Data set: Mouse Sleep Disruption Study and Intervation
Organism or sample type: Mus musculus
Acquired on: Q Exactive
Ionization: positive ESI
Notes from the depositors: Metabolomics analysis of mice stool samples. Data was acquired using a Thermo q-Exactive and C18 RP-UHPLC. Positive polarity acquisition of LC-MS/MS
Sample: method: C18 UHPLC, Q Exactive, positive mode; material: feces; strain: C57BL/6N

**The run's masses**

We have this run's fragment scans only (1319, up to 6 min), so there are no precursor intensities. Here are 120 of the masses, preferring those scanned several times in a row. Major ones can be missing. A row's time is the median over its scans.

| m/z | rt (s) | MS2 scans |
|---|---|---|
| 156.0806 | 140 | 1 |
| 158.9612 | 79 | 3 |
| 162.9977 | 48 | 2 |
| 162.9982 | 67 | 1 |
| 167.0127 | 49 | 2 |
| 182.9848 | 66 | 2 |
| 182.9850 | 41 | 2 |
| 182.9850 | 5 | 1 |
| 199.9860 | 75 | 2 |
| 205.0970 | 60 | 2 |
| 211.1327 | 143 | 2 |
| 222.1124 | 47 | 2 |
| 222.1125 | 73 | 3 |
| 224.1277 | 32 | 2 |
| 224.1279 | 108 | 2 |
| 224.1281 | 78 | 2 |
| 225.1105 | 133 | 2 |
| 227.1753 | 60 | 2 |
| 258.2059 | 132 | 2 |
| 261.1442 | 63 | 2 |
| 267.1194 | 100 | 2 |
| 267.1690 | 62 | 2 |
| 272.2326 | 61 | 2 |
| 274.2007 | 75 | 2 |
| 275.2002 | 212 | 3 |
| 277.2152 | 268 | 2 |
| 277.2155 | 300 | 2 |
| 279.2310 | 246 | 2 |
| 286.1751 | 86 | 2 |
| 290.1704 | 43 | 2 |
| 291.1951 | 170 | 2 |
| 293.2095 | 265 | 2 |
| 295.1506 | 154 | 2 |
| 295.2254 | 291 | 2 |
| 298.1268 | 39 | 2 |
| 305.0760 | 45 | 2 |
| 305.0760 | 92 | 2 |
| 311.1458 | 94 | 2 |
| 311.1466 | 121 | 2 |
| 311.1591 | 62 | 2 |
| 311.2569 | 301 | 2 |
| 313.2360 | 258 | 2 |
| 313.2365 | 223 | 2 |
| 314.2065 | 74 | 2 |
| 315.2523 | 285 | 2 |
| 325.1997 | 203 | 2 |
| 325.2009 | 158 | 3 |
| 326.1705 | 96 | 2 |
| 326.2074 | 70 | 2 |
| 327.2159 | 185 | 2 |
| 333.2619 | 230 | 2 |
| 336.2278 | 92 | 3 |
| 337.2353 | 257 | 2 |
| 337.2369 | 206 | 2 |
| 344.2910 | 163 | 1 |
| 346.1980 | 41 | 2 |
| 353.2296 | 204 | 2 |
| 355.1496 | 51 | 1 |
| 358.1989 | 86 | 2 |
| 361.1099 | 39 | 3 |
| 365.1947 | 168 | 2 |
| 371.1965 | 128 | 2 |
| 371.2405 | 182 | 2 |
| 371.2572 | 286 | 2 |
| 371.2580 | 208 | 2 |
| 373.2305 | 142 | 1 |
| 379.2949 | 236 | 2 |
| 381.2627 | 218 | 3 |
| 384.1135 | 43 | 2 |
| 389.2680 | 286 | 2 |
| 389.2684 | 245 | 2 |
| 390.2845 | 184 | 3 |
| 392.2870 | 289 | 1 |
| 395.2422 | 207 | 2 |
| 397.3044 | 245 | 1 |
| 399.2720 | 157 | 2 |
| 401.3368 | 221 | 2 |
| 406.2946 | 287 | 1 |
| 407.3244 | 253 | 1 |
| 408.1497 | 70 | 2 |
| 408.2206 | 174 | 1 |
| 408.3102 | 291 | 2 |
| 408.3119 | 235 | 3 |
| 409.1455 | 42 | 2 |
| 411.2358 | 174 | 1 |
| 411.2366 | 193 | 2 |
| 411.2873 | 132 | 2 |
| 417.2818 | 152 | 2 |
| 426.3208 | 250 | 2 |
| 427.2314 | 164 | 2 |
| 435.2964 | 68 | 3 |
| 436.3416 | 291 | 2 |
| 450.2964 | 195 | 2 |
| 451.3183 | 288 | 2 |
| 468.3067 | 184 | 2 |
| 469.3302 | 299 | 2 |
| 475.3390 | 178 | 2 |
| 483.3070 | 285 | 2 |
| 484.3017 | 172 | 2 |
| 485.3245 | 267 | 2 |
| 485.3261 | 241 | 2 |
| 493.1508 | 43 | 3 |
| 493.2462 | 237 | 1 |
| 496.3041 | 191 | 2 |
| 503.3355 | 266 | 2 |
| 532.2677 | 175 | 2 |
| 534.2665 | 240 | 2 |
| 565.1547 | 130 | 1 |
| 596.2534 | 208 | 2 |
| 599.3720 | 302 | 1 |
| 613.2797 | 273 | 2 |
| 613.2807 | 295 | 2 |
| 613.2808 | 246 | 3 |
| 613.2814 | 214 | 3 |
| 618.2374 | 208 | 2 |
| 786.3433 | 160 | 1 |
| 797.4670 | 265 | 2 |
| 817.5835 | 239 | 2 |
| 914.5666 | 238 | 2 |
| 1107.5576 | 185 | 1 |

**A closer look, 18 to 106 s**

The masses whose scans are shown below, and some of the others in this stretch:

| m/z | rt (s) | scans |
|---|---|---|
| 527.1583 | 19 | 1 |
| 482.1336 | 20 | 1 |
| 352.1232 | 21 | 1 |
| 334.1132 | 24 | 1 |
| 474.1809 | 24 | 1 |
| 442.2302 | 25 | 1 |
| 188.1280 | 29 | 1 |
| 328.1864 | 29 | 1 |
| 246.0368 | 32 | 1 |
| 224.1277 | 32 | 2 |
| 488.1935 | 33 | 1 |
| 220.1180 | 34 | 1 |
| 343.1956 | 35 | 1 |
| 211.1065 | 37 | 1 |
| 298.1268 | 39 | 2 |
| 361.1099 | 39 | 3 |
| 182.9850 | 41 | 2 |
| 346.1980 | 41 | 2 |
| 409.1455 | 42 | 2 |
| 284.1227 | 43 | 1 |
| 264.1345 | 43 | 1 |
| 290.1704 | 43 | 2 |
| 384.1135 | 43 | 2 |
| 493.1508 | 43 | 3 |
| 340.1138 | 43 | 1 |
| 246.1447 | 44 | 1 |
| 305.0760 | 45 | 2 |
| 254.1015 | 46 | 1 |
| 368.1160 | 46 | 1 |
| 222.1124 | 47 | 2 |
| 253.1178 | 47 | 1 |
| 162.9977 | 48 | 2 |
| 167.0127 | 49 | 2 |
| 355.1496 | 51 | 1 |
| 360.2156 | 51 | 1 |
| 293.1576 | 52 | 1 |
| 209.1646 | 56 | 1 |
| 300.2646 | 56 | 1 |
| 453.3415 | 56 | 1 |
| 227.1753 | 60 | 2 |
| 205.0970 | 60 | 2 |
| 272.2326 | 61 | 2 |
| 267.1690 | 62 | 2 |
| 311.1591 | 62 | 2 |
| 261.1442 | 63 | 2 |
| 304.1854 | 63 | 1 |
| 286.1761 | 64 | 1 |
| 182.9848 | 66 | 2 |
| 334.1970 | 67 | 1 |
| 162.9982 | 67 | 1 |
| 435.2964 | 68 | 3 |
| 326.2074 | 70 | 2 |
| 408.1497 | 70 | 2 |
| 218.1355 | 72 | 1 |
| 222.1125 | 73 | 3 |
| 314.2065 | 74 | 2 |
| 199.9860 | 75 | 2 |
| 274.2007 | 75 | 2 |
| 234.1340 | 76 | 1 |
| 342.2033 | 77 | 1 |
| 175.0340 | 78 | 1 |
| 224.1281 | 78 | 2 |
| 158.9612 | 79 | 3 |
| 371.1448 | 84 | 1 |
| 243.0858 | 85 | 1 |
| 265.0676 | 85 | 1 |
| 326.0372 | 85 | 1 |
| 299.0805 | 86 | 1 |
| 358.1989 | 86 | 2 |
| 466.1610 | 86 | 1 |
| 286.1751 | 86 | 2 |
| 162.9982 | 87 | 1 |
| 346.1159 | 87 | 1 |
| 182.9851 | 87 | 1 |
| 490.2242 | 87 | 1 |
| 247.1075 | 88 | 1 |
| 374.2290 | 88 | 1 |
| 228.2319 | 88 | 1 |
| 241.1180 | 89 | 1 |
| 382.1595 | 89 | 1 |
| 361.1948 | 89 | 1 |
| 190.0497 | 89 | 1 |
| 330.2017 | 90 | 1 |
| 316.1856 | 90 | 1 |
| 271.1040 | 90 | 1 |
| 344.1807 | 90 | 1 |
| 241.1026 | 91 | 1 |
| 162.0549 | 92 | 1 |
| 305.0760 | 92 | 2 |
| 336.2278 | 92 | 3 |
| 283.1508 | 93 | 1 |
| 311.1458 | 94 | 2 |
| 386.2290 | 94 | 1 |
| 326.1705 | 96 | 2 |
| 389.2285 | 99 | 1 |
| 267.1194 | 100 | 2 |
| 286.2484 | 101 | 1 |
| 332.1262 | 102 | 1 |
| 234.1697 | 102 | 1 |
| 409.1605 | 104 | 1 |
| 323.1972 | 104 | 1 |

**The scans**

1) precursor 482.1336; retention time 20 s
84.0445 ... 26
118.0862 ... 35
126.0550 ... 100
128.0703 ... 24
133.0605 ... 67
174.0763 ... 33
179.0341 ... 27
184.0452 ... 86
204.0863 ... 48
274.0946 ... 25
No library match. No formula scored well. Small ions: 118.0862 C5H12NO2+, 84.0445 C4H6NO+. Possible markers: 84.0445 (glutamate or glutamine fragment).

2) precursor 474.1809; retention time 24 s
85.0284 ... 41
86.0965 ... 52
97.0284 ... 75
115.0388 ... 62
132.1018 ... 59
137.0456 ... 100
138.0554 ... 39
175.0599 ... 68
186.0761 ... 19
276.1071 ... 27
Ion formula C17H32NO14+; adduct and structure open. Confidence 0.95. Likely class: Organooxygen compounds. This scan alone may not settle the call.
Annotated peaks: 85.0284: C4H5O2+; 97.0284: C5H5O2+; 115.0388: C5H7O3+; 175.0599: C7H11O5+; 186.0761: C8H12NO4+; 276.1071: C11H18NO7+

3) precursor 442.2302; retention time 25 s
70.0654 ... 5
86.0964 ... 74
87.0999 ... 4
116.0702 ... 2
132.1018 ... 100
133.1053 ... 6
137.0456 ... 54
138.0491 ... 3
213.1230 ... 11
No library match. No formula scored well. Small ions: 86.0964 C5H12N+, 70.0654 C4H8N+. Possible markers: 86.0964 (leucine or isoleucine immonium).

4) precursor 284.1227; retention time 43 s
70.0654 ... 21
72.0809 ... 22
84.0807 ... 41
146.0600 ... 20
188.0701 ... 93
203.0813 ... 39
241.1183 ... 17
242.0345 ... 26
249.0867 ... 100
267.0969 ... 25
Best ion formula, uncertain: C12H18N3O5+. Confidence 0.87.
Annotated peaks: 70.0654: C4H8N+; 72.0809: C4H10N+; 84.0807: C5H10N+; 146.0600: C9H8NO+; 188.0701: C11H10NO2+; 203.0813: C11H11N2O2+; 241.1183: C11H17N2O4+; 249.0867: C12H13N2O4+; 267.0969: C12H15N2O5+

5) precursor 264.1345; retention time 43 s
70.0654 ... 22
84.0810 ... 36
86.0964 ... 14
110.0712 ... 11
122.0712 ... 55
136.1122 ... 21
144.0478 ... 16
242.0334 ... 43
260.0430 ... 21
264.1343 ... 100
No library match. No formula scored well. Small ions: 136.1122 C9H14N+, 86.0964 C5H12N+, 84.0810 C5H10N+, 70.0654 C4H8N+. Possible markers: 86.0964 (leucine or isoleucine immonium), 84.0810 (lysine or pipecolate immonium), 70.0654 (proline immonium).

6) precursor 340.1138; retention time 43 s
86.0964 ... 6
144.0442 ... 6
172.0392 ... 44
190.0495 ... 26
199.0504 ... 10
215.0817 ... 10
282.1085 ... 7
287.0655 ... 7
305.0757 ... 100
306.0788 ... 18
Best ion formula, uncertain: C14H18N3O7+. Confidence 0.53.
Annotated peaks: 86.0964: C5H12N+; 144.0442: C9H6NO+; 172.0392: C10H6NO2+; 190.0495: C10H8NO3+; 199.0504: C11H7N2O2+; 215.0817: C12H11N2O2+; 282.1085: C12H16N3O5+; 287.0655: C14H11N2O5+; 305.0757: C14H13N2O6+
Ranked candidates for C14H14N2O7 [M+NH4]+: O=C(O)CC(NC(=O)CC1(O)C(=O)Nc2ccccc21)C(=O)O: 10%; other: 90%

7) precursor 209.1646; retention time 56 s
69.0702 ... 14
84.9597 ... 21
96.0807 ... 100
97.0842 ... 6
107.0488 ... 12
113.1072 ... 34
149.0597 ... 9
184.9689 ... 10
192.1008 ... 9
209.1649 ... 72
Best ion formula, uncertain: C12H21N2O+. Confidence 0.82.
Annotated peaks: 69.0702: C5H9+; 96.0807: C6H10N+; 107.0488: C7H7O+; 113.1072: C6H13N2+; 209.1649: C12H21N2O+ precursor

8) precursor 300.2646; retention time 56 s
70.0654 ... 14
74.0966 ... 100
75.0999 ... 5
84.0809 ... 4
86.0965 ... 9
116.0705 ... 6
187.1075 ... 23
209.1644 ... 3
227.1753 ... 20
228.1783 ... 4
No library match. Candidate ion formulas, none certain: C16H34N3O2+, score 0.44. Small ions: 116.0705 C5H10NO2+, 86.0965 C5H12N+, 74.0966 C4H12N+, 70.0654 C4H8N+.

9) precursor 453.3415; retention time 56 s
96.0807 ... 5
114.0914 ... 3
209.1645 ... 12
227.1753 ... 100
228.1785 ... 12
Best ion formula, uncertain: C24H45N4O4+. Confidence 0.74.
Annotated peaks: 96.0807: C6H10N+; 209.1645: C12H21N2O+; 227.1753: C12H23N2O2+

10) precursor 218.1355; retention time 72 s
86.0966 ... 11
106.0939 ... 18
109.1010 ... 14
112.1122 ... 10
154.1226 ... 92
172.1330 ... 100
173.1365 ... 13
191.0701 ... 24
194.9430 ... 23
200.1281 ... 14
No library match. No formula scored well.

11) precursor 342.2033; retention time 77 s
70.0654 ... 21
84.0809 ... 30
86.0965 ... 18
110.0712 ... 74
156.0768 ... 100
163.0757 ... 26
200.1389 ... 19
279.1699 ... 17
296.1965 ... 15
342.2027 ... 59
Best ion formula, uncertain: C16H28N3O5+. This scan alone may not settle the call. Confidence 0.69.
Annotated peaks: 70.0654: C4H8N+; 84.0809: C5H10N+; 86.0965: C5H12N+; 110.0712: C5H8N3+; 156.0768: C6H10N3O2+; 163.0757: C10H11O2+; 200.1389: C9H18N3O2+; 279.1699: C15H23N2O3+; 296.1965: C15H26N3O3+; 342.2027: C16H28N3O5+ precursor

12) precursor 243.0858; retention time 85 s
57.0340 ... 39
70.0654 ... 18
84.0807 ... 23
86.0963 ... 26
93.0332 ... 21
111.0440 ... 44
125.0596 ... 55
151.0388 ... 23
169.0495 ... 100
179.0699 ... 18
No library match. No formula scored well. Losses from the precursor: CH2O2 + H2O to 179.0699, C5H8O4 to 111.0440. Small ions: 84.0807 C5H10N+, 70.0654 C4H8N+, 57.0340 C3H5O+. Possible markers: 84.0807 (lysine or pipecolate immonium), 70.0654 (proline immonium).

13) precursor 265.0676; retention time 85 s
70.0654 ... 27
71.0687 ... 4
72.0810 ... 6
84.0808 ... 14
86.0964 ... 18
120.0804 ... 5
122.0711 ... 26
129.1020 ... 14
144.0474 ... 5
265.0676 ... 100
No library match. No formula scored well. Small ions: 86.0964 C5H12N+. Possible markers: 86.0964 (leucine or isoleucine immonium).

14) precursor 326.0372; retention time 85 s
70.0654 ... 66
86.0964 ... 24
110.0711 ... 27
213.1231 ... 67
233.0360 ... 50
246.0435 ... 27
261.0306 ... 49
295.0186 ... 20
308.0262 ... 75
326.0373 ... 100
Tentatively Urothion, CSc1c(C(O)CO)sc2nc3nc(N)[nH]c(=O)c3nc12 (C11H11N5O3S2, [M+H]+). Confidence 0.67.
Annotated peaks: 70.0654: C4H8N+; 110.0711: C5H8N3+; 233.0360: C9H7N5OS+•; 246.0435: C10H8N5OS+; 261.0306: C10H7N5O2S+•; 295.0186: C10H9N5O2S2+•; 308.0262: C11H10N5O2S2+; 326.0373: C11H12N5O3S2+ precursor
Ranked candidates for C11H11N5O3S2 [M+H]+: Urothion, CSc1c(C(O)CO)sc2nc3nc(N)[nH]c(=O)c3nc12: 67%; other: 33%

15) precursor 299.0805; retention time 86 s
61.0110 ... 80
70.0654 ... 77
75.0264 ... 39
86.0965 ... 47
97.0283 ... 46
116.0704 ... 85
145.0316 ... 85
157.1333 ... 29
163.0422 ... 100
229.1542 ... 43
Tentatively 5'-Methylthioinosine, CSCC1OC(n2cnc3c(=O)[nH]cnc32)C(O)C1O (C11H14N4O4S, [M+H]+). Confidence 0.68. Likely class: 5'-deoxyribonucleosides.
Annotated peaks: 61.0110: C2H5S+; 70.0654: C4H8N+; 75.0264: C3H7S+; 86.0965: C5H12N+; 97.0283: C5H5O2+; 116.0704: C5H10NO2+; 145.0316: C6H9O2S+; 163.0422: C6H11O3S+
Ranked candidates for C11H14N4O4S [M+H]+: 5'-Methylthioinosine, CSCC1OC(n2cnc3c(=O)[nH]cnc32)C(O)C1O: 68%; CSC1OC(Cn2cnc3c(=O)[nH]cnc32)C(O)C1O: 6%; other: 26%

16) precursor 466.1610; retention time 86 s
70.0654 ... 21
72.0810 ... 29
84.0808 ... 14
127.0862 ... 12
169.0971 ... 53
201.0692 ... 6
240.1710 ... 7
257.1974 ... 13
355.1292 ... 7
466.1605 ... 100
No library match. Candidate ion formulas, none certain: C24H24N3O7+, score 0.20. Small ions: 84.0808 C5H10N+, 72.0810 C4H10N+, 70.0654 C4H8N+. Possible markers: 84.0808 (lysine or pipecolate immonium), 70.0654 (proline immonium).

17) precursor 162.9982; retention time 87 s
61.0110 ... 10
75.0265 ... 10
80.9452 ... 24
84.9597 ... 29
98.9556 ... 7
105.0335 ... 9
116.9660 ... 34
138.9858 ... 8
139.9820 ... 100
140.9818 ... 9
Reads as inorganic or metal-containing ion. Confidence 0.80.

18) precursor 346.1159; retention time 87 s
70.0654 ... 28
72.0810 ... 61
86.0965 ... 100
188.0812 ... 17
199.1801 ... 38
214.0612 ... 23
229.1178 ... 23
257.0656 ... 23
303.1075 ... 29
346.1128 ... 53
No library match. No formula scored well. Small ions: 86.0965 C5H12N+, 72.0810 C4H10N+, 70.0654 C4H8N+. Possible markers: 86.0965 (leucine or isoleucine immonium), 70.0654 (proline immonium).

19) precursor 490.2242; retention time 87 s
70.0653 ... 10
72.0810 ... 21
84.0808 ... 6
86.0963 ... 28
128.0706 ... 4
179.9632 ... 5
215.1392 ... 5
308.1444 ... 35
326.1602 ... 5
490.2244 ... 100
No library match. No formula scored well. Small ions: 86.0963 C5H12N+, 84.0808 C5H10N+, 72.0810 C4H10N+, 70.0653 C4H8N+. Possible markers: 86.0963 (leucine or isoleucine immonium), 84.0808 (lysine or pipecolate immonium), 70.0653 (proline immonium).

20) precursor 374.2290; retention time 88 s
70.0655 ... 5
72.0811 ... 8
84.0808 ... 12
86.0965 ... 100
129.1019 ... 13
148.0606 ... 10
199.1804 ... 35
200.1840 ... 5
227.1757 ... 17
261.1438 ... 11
[M+H]+ of C17H31N3O6; a weak lead is Ile-Ile-Glu, CCC(C)C(N)C(=O)NC(C(=O)NC(CCC(=O)O)C(=O)O)C(C)CC or something close to it. Confidence 0.51.
Annotated peaks: 70.0655: C4H8N+; 72.0811: C4H10N+; 84.0808: C5H10N+; 86.0965: C5H12N+; 129.1019: C6H13N2O+; 148.0606: C5H10NO4+; 199.1804: C11H23N2O+; 227.1757: C12H23N2O2+; 261.1438: C11H21N2O5+
Ranked candidates for C17H31N3O6 [M+H]+: Ile-Ile-Glu, CCC(C)C(N)C(=O)NC(C(=O)NC(CCC(=O)O)C(=O)O)C(C)CC: 17%; Leu-Leu-Glu, CC(C)CC(N)C(=O)NC(CC(C)C)C(=O)NC(CCC(=O)O)C(=O)O: 10%; Ile-Leu-Glu, CCC(C)C(N)C(=O)NC(CC(C)C)C(=O)NC(CCC(=O)O)C(=O)O: 7%; Leu-Ile-Glu, CCC(C)C(NC(=O)C(N)CC(C)C)C(=O)NC(CCC(=O)O)C(=O)O: 5%; other: 61%

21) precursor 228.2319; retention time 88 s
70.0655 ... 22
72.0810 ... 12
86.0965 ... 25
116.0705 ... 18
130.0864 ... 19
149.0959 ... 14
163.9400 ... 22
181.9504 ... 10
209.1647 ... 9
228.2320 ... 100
Best ion formula, uncertain: C14H30NO+. This scan alone may not settle the call.

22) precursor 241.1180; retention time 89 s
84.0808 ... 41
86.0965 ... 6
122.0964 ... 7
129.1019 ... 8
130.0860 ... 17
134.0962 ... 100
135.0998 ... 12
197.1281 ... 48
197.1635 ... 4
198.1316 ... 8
Likely formula C11H16N2O4 ([M+H]+, ion C11H17N2O4+). Confidence 0.90. Likely class: Carboxylic acids and derivatives.
Annotated peaks: 84.0808: C5H10N+; 86.0965: C5H12N+; 122.0964: C8H12N+; 129.1019: C6H13N2O+; 130.0860: C6H12NO2+; 134.0962: C9H12N+; 197.1281: C10H17N2O2+
Ranked candidates for C11H16N2O4 [M+H]+: NC(CCCCn1cccc1C(=O)O)C(=O)O (in silico): 12%; other: 88%

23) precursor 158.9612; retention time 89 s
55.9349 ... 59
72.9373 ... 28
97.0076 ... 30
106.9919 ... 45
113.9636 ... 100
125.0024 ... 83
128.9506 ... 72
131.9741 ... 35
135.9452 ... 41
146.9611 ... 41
Reads as inorganic or metal-containing ion. Confidence 0.80.

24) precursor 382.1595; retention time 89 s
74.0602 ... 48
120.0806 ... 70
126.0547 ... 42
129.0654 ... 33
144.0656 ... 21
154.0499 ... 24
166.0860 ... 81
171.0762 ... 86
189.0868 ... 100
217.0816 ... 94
Likely formula C17H23N3O7 ([M+H]+, ion C17H24N3O7+). Confidence 0.98. Likely class: Polypeptides.
Annotated peaks: 74.0602: C3H8NO+; 120.0806: C8H10N+; 126.0547: C6H8NO2+; 129.0654: C5H9N2O2+; 144.0656: C6H10NO3+; 154.0499: C7H8NO3+; 166.0860: C9H12NO2+; 171.0762: C7H11N2O3+; 189.0868: C7H13N2O4+; 217.0816: C8H13N2O5+
Ranked candidates for C17H23N3O7 [M+H]+: Thr-Asp-Phe, CC(O)C(N)C(=O)NC(CC(=O)O)C(=O)NC(Cc1ccccc1)C(=O)O: 13%; Asp-Thr-Phe, CC(O)C(NC(=O)C(N)CC(=O)O)C(=O)NC(Cc1ccccc1)C(=O)O: 5%; other: 82%

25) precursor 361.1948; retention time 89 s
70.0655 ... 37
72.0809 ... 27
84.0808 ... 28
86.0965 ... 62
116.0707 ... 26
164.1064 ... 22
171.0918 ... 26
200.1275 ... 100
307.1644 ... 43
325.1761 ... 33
Likely formula C16H28N2O7 ([M+H]+, ion C16H29N2O7+). Confidence 0.86. Likely class: Carboxylic acids and derivatives.
Annotated peaks: 70.0655: C4H8N+; 72.0809: C4H10N+; 84.0808: C5H10N+; 86.0965: C5H12N+; 116.0707: C5H10NO2+; 164.1064: C10H14NO+; 171.0918: C11H11N2+; 200.1275: C10H18NO3+; 307.1644: C16H23N2O4+; 325.1761: C16H25N2O5+

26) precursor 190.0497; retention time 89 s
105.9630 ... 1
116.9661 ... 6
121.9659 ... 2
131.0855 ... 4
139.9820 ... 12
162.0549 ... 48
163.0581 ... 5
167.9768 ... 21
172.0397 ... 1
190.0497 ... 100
Tentatively Kynurenic acid, O=C(O)c1cc(=O)c2ccccc2[nH]1 (C10H7NO3, [M+H]+). Confidence 0.59. Likely class: Quinolines and derivatives.
Annotated peaks: 162.0549: C9H8NO2+; 190.0497: C10H8NO3+ precursor
Ranked candidates for C10H7NO3 [M+H]+: Kynurenic acid, O=C(O)c1cc(=O)c2ccccc2[nH]1: 59%; other: 41%

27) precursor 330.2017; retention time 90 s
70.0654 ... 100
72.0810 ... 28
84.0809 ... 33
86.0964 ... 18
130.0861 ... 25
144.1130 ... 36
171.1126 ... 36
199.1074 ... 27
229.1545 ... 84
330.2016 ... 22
Likely formula C15H27N3O5 ([M+H]+, ion C15H28N3O5+). Confidence 0.96.
Annotated peaks: 70.0654: C4H8N+; 72.0810: C4H10N+; 84.0809: C5H10N+; 86.0964: C5H12N+; 130.0861: C6H12NO2+; 144.1130: C6H14N3O+; 171.1126: C8H15N2O2+; 199.1074: C9H15N2O3+; 229.1545: C11H21N2O3+; 330.2016: C15H28N3O5+ precursor
Ranked candidates for C15H27N3O5 [M+H]+: Thr-Pro-Ile, CCC(C)C(NC(=O)C1CCCN1C(=O)C(N)C(C)O)C(=O)O: 27%; Thr-Pro-Leu, CC(C)CC(NC(=O)C1CCCN1C(=O)C(N)C(C)O)C(=O)O: 15%; other: 58%

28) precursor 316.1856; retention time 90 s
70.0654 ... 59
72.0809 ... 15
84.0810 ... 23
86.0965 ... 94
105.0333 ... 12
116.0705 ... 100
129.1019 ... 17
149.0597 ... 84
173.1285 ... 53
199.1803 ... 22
Likely formula C14H25N3O5 ([M+H]+, ion C14H26N3O5+). Confidence 0.96. Likely class: Carboxylic acids and derivatives.
Annotated peaks: 70.0654: C4H8N+; 72.0809: C4H10N+; 84.0810: C5H10N+; 86.0965: C5H12N+; 105.0333: C7H5O+; 116.0705: C5H10NO2+; 129.1019: C6H13N2O+; 149.0597: C9H9O2+; 173.1285: C8H17N2O2+; 199.1803: C11H23N2O+
Ranked candidates for C14H25N3O5 [M+H]+: Ser-Ile-Pro, CCC(C)C(NC(=O)C(N)CO)C(=O)N1CCCC1C(=O)O: 17%; Ser-Leu-Pro, CC(C)CC(NC(=O)C(N)CO)C(=O)N1CCCC1C(=O)O: 5%; Ile-Ser-Pro, CCC(C)C(N)C(=O)NC(CO)C(=O)N1CCCC1C(=O)O: 5%; other: 73%

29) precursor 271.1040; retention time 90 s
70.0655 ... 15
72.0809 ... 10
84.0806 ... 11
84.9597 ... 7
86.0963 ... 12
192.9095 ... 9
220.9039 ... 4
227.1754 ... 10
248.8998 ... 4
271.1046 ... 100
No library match. No formula scored well. Small ions: 86.0963 C5H12N+, 84.0806 C5H10N+, 72.0809 C4H10N+, 70.0655 C4H8N+. Possible markers: 86.0963 (leucine or isoleucine immonium), 84.0806 (lysine or pipecolate immonium), 70.0655 (proline immonium).

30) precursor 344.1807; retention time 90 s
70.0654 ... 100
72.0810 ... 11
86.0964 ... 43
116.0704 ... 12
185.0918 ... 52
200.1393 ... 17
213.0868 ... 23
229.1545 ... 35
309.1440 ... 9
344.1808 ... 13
[M+H]+ of C15H25N3O6; a weak lead is Asp-Pro-Ile, CCC(C)C(NC(=O)C1CCCN1C(=O)C(N)CC(=O)O)C(=O)O or something close to it. Confidence 0.52.
Annotated peaks: 70.0654: C4H8N+; 72.0810: C4H10N+; 86.0964: C5H12N+; 116.0704: C5H10NO2+; 185.0918: C8H13N2O3+; 200.1393: C9H18N3O2+; 213.0868: C9H13N2O4+; 229.1545: C11H21N2O3+; 309.1440: C15H21N2O5+; 344.1808: C15H26N3O6+ precursor
Ranked candidates for C15H25N3O6 [M+H]+: Asp-Pro-Ile, CCC(C)C(NC(=O)C1CCCN1C(=O)C(N)CC(=O)O)C(=O)O: 24%; Asp-Pro-Leu, CC(C)CC(NC(=O)C1CCCN1C(=O)C(N)CC(=O)O)C(=O)O: 16%; other: 60%

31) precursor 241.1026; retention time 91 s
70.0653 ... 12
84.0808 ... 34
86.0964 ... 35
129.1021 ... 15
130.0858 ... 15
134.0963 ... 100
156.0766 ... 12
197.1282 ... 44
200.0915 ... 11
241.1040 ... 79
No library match. No formula scored well. Small ions: 70.0653 C4H8N+.

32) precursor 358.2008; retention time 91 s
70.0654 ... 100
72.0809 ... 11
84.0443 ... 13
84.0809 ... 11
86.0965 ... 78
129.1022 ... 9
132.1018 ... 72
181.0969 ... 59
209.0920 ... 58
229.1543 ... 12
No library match. No formula scored well. Small ions: 86.0965 C5H12N+, 84.0809 C5H10N+, 84.0443 C4H6NO+, 72.0809 C4H10N+, 70.0654 C4H8N+. Possible markers: 86.0965 (leucine or isoleucine immonium), 70.0654 (proline immonium).

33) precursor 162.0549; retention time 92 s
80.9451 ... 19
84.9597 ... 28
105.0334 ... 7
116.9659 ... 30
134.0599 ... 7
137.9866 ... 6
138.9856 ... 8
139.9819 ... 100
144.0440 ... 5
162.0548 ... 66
Ion formula C9H8NO2+; adduct and structure open. May be an in-source fragment. Much of the strong signal is not assigned to this ion.

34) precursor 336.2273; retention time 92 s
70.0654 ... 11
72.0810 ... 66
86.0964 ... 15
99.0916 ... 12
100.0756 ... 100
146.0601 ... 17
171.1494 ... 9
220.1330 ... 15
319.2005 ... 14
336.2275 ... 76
Likely formula C18H29N3O3 ([M+H]+, ion C18H30N3O3+). Confidence 0.87.
Annotated peaks: 70.0654: C4H8N+; 72.0810: C4H10N+; 86.0964: C5H12N+; 99.0916: C5H11N2+; 100.0756: C5H10NO+; 146.0601: C9H8NO+; 171.1494: C9H19N2O+; 220.1330: C13H18NO2+; 319.2005: C18H27N2O3+; 336.2275: C18H30N3O3+ precursor

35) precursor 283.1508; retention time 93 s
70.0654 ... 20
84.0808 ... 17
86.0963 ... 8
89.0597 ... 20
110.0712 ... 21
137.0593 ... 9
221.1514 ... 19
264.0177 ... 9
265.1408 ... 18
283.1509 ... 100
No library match. No formula scored well. Losses from the precursor: H2O to 265.1408. Small ions: 89.0597 C4H9O2+, 86.0963 C5H12N+, 84.0808 C5H10N+, 70.0654 C4H8N+. Possible markers: 89.0597 (polyethylene glycol unit), 86.0963 (leucine or isoleucine immonium), 84.0808 (lysine or pipecolate immonium).

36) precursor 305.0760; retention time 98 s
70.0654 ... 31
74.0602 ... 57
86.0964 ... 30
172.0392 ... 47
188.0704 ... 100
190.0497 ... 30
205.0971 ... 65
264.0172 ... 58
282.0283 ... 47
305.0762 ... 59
Likely formula C14H12N2O6 ([M+H]+, ion C14H13N2O6+). Confidence 0.89. Likely class: Carboxylic acids and derivatives. This scan alone may not settle the call.
Annotated peaks: 70.0654: C4H8N+; 172.0392: C10H6NO2+; 188.0704: C11H10NO2+; 190.0497: C10H8NO3+; 205.0971: C11H13N2O2+; 305.0762: C14H13N2O6+ precursor
Ranked candidates for C14H12N2O6 [M+H]+: 2-(2-oxo-1,2-dihydroquinoline-4-carboxamido)succinic acid, O=C(O)CC(NC(=O)c1cc(O)nc2ccccc12)C(=O)O: 17%; N#CC(=Cc1ccc(O)cc1)C(=O)NC(CC(=O)O)C(=O)O (in silico): 10%; other: 73%

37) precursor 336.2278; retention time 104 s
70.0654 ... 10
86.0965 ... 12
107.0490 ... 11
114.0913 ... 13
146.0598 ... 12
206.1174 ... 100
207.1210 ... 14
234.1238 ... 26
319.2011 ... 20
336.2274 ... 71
Likely formula C18H29N3O3 ([M+H]+, ion C18H30N3O3+). Confidence 0.93.
Annotated peaks: 70.0654: C4H8N+; 86.0965: C5H12N+; 107.0490: C7H7O+; 114.0913: C6H12NO+; 146.0598: C9H8NO+; 206.1174: C12H16NO2+; 234.1238: C12H16N3O2+; 319.2011: C18H27N2O3+; 336.2274: C18H30N3O3+ precursor
Ranked candidates for C18H29N3O3 [M+H]+: CC(=O)NCCCCNCCCNC(=O)CCc1ccc(O)cc1 (in silico): 20%; other: 80%

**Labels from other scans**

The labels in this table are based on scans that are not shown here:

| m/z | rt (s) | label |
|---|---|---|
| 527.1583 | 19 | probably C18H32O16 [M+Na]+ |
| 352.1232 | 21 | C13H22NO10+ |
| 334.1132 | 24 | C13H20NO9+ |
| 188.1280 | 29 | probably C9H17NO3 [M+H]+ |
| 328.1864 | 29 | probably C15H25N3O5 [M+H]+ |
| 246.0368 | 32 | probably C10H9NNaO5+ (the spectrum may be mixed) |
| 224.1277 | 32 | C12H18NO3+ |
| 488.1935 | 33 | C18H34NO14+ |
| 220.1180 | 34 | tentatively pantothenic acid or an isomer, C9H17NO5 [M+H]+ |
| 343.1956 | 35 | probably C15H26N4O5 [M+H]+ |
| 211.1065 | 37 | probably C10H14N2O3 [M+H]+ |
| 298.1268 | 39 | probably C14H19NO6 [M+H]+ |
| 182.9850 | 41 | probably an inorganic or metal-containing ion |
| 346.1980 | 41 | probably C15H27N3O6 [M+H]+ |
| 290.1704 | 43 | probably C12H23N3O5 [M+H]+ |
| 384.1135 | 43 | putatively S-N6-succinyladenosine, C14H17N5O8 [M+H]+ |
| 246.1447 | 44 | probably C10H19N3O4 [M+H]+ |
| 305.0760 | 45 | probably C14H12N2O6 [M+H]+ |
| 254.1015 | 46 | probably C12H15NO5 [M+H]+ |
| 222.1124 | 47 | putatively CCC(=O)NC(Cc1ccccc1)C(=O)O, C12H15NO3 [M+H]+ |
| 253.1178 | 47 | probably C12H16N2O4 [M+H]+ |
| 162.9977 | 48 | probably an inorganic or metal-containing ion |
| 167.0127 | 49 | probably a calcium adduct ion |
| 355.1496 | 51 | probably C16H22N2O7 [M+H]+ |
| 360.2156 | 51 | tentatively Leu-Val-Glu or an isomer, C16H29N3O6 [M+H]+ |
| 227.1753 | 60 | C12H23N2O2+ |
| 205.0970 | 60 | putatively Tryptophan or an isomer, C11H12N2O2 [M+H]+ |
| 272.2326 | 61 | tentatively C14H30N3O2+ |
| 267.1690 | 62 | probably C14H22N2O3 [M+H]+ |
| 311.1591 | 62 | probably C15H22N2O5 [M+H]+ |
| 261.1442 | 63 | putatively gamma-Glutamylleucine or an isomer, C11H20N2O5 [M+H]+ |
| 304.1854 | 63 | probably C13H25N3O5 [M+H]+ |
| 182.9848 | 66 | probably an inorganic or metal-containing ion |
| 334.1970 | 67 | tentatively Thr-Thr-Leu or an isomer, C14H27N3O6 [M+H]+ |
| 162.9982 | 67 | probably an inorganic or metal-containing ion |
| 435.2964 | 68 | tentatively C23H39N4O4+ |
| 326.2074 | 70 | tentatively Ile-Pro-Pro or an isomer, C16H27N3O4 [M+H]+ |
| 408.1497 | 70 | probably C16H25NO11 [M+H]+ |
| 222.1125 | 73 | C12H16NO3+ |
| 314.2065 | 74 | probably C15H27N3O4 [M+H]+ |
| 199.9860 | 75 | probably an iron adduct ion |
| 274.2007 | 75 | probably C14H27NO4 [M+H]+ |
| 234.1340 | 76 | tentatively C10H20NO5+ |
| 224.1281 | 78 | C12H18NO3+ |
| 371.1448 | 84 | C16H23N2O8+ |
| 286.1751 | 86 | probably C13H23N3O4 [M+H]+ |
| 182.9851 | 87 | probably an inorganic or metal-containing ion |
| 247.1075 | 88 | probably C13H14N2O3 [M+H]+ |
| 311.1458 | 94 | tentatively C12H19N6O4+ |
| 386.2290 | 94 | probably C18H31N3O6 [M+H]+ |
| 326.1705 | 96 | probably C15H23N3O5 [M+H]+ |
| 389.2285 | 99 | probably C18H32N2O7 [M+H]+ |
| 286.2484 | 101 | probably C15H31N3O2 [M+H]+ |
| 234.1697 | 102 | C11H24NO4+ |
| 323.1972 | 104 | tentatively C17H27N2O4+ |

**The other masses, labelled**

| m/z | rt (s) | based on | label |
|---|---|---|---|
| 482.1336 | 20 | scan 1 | unassigned |
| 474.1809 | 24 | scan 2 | probably C17H32NO14+ |
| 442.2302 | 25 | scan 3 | unassigned |
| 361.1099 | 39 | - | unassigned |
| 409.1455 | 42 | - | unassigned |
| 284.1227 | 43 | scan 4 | tentatively C12H18N3O5+ |
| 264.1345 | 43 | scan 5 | unassigned |
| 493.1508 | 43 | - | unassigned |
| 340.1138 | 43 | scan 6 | tentatively C14H18N3O7+ |
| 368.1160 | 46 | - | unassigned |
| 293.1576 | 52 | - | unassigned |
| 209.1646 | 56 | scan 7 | tentatively C12H21N2O+ |
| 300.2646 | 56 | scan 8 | unassigned |
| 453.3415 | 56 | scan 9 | tentatively C24H45N4O4+ |
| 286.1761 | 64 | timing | probably [M+H-H2O]+ of the molecule that gives 304.1854 (C13H25N3O5) |
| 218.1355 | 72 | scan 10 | unassigned |
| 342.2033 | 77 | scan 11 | tentatively C16H28N3O5+ |
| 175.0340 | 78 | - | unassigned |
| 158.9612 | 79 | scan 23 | probably an inorganic or metal-containing ion |
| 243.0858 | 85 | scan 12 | unassigned |
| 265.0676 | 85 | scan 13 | unassigned |
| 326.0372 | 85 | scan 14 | tentatively Urothion, C11H11N5O3S2 [M+H]+ |
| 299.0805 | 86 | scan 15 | tentatively 5'-Methylthioinosine, C11H14N4O4S [M+H]+ |
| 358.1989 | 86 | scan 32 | unassigned |
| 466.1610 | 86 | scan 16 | unassigned |
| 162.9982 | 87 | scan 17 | probably an inorganic or metal-containing ion |
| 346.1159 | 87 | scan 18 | unassigned |
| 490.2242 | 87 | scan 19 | unassigned |
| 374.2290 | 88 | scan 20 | tentatively Ile-Ile-Glu or an isomer, C17H31N3O6 [M+H]+ |
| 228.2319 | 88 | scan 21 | tentatively C14H30NO+ |
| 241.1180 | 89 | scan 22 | probably C11H16N2O4 [M+H]+ |
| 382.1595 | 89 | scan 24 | probably C17H23N3O7 [M+H]+ |
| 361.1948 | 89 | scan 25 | probably C16H28N2O7 [M+H]+ |
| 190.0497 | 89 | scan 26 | tentatively Kynurenic acid, C10H7NO3 [M+H]+ |
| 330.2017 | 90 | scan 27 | probably C15H27N3O5 [M+H]+ |
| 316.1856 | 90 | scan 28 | probably C14H25N3O5 [M+H]+ |
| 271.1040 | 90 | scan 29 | unassigned |
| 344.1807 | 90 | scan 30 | tentatively Asp-Pro-Ile or an isomer, C15H25N3O6 [M+H]+ |
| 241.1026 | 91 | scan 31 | unassigned |
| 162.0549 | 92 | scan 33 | probably C9H8NO2+ (the spectrum may be mixed) |
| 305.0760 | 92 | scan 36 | probably C14H12N2O6 [M+H]+ |
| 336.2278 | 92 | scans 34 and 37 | probably C18H29N3O3 [M+H]+ |
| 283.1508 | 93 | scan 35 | unassigned |
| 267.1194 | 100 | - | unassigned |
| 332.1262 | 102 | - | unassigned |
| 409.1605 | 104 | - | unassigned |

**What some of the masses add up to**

- At 63 s, 2 masses probably come from one molecule, C13H25N3O5: 304.1854 [M+H]+ and 286.1761 [M+H-H2O]+.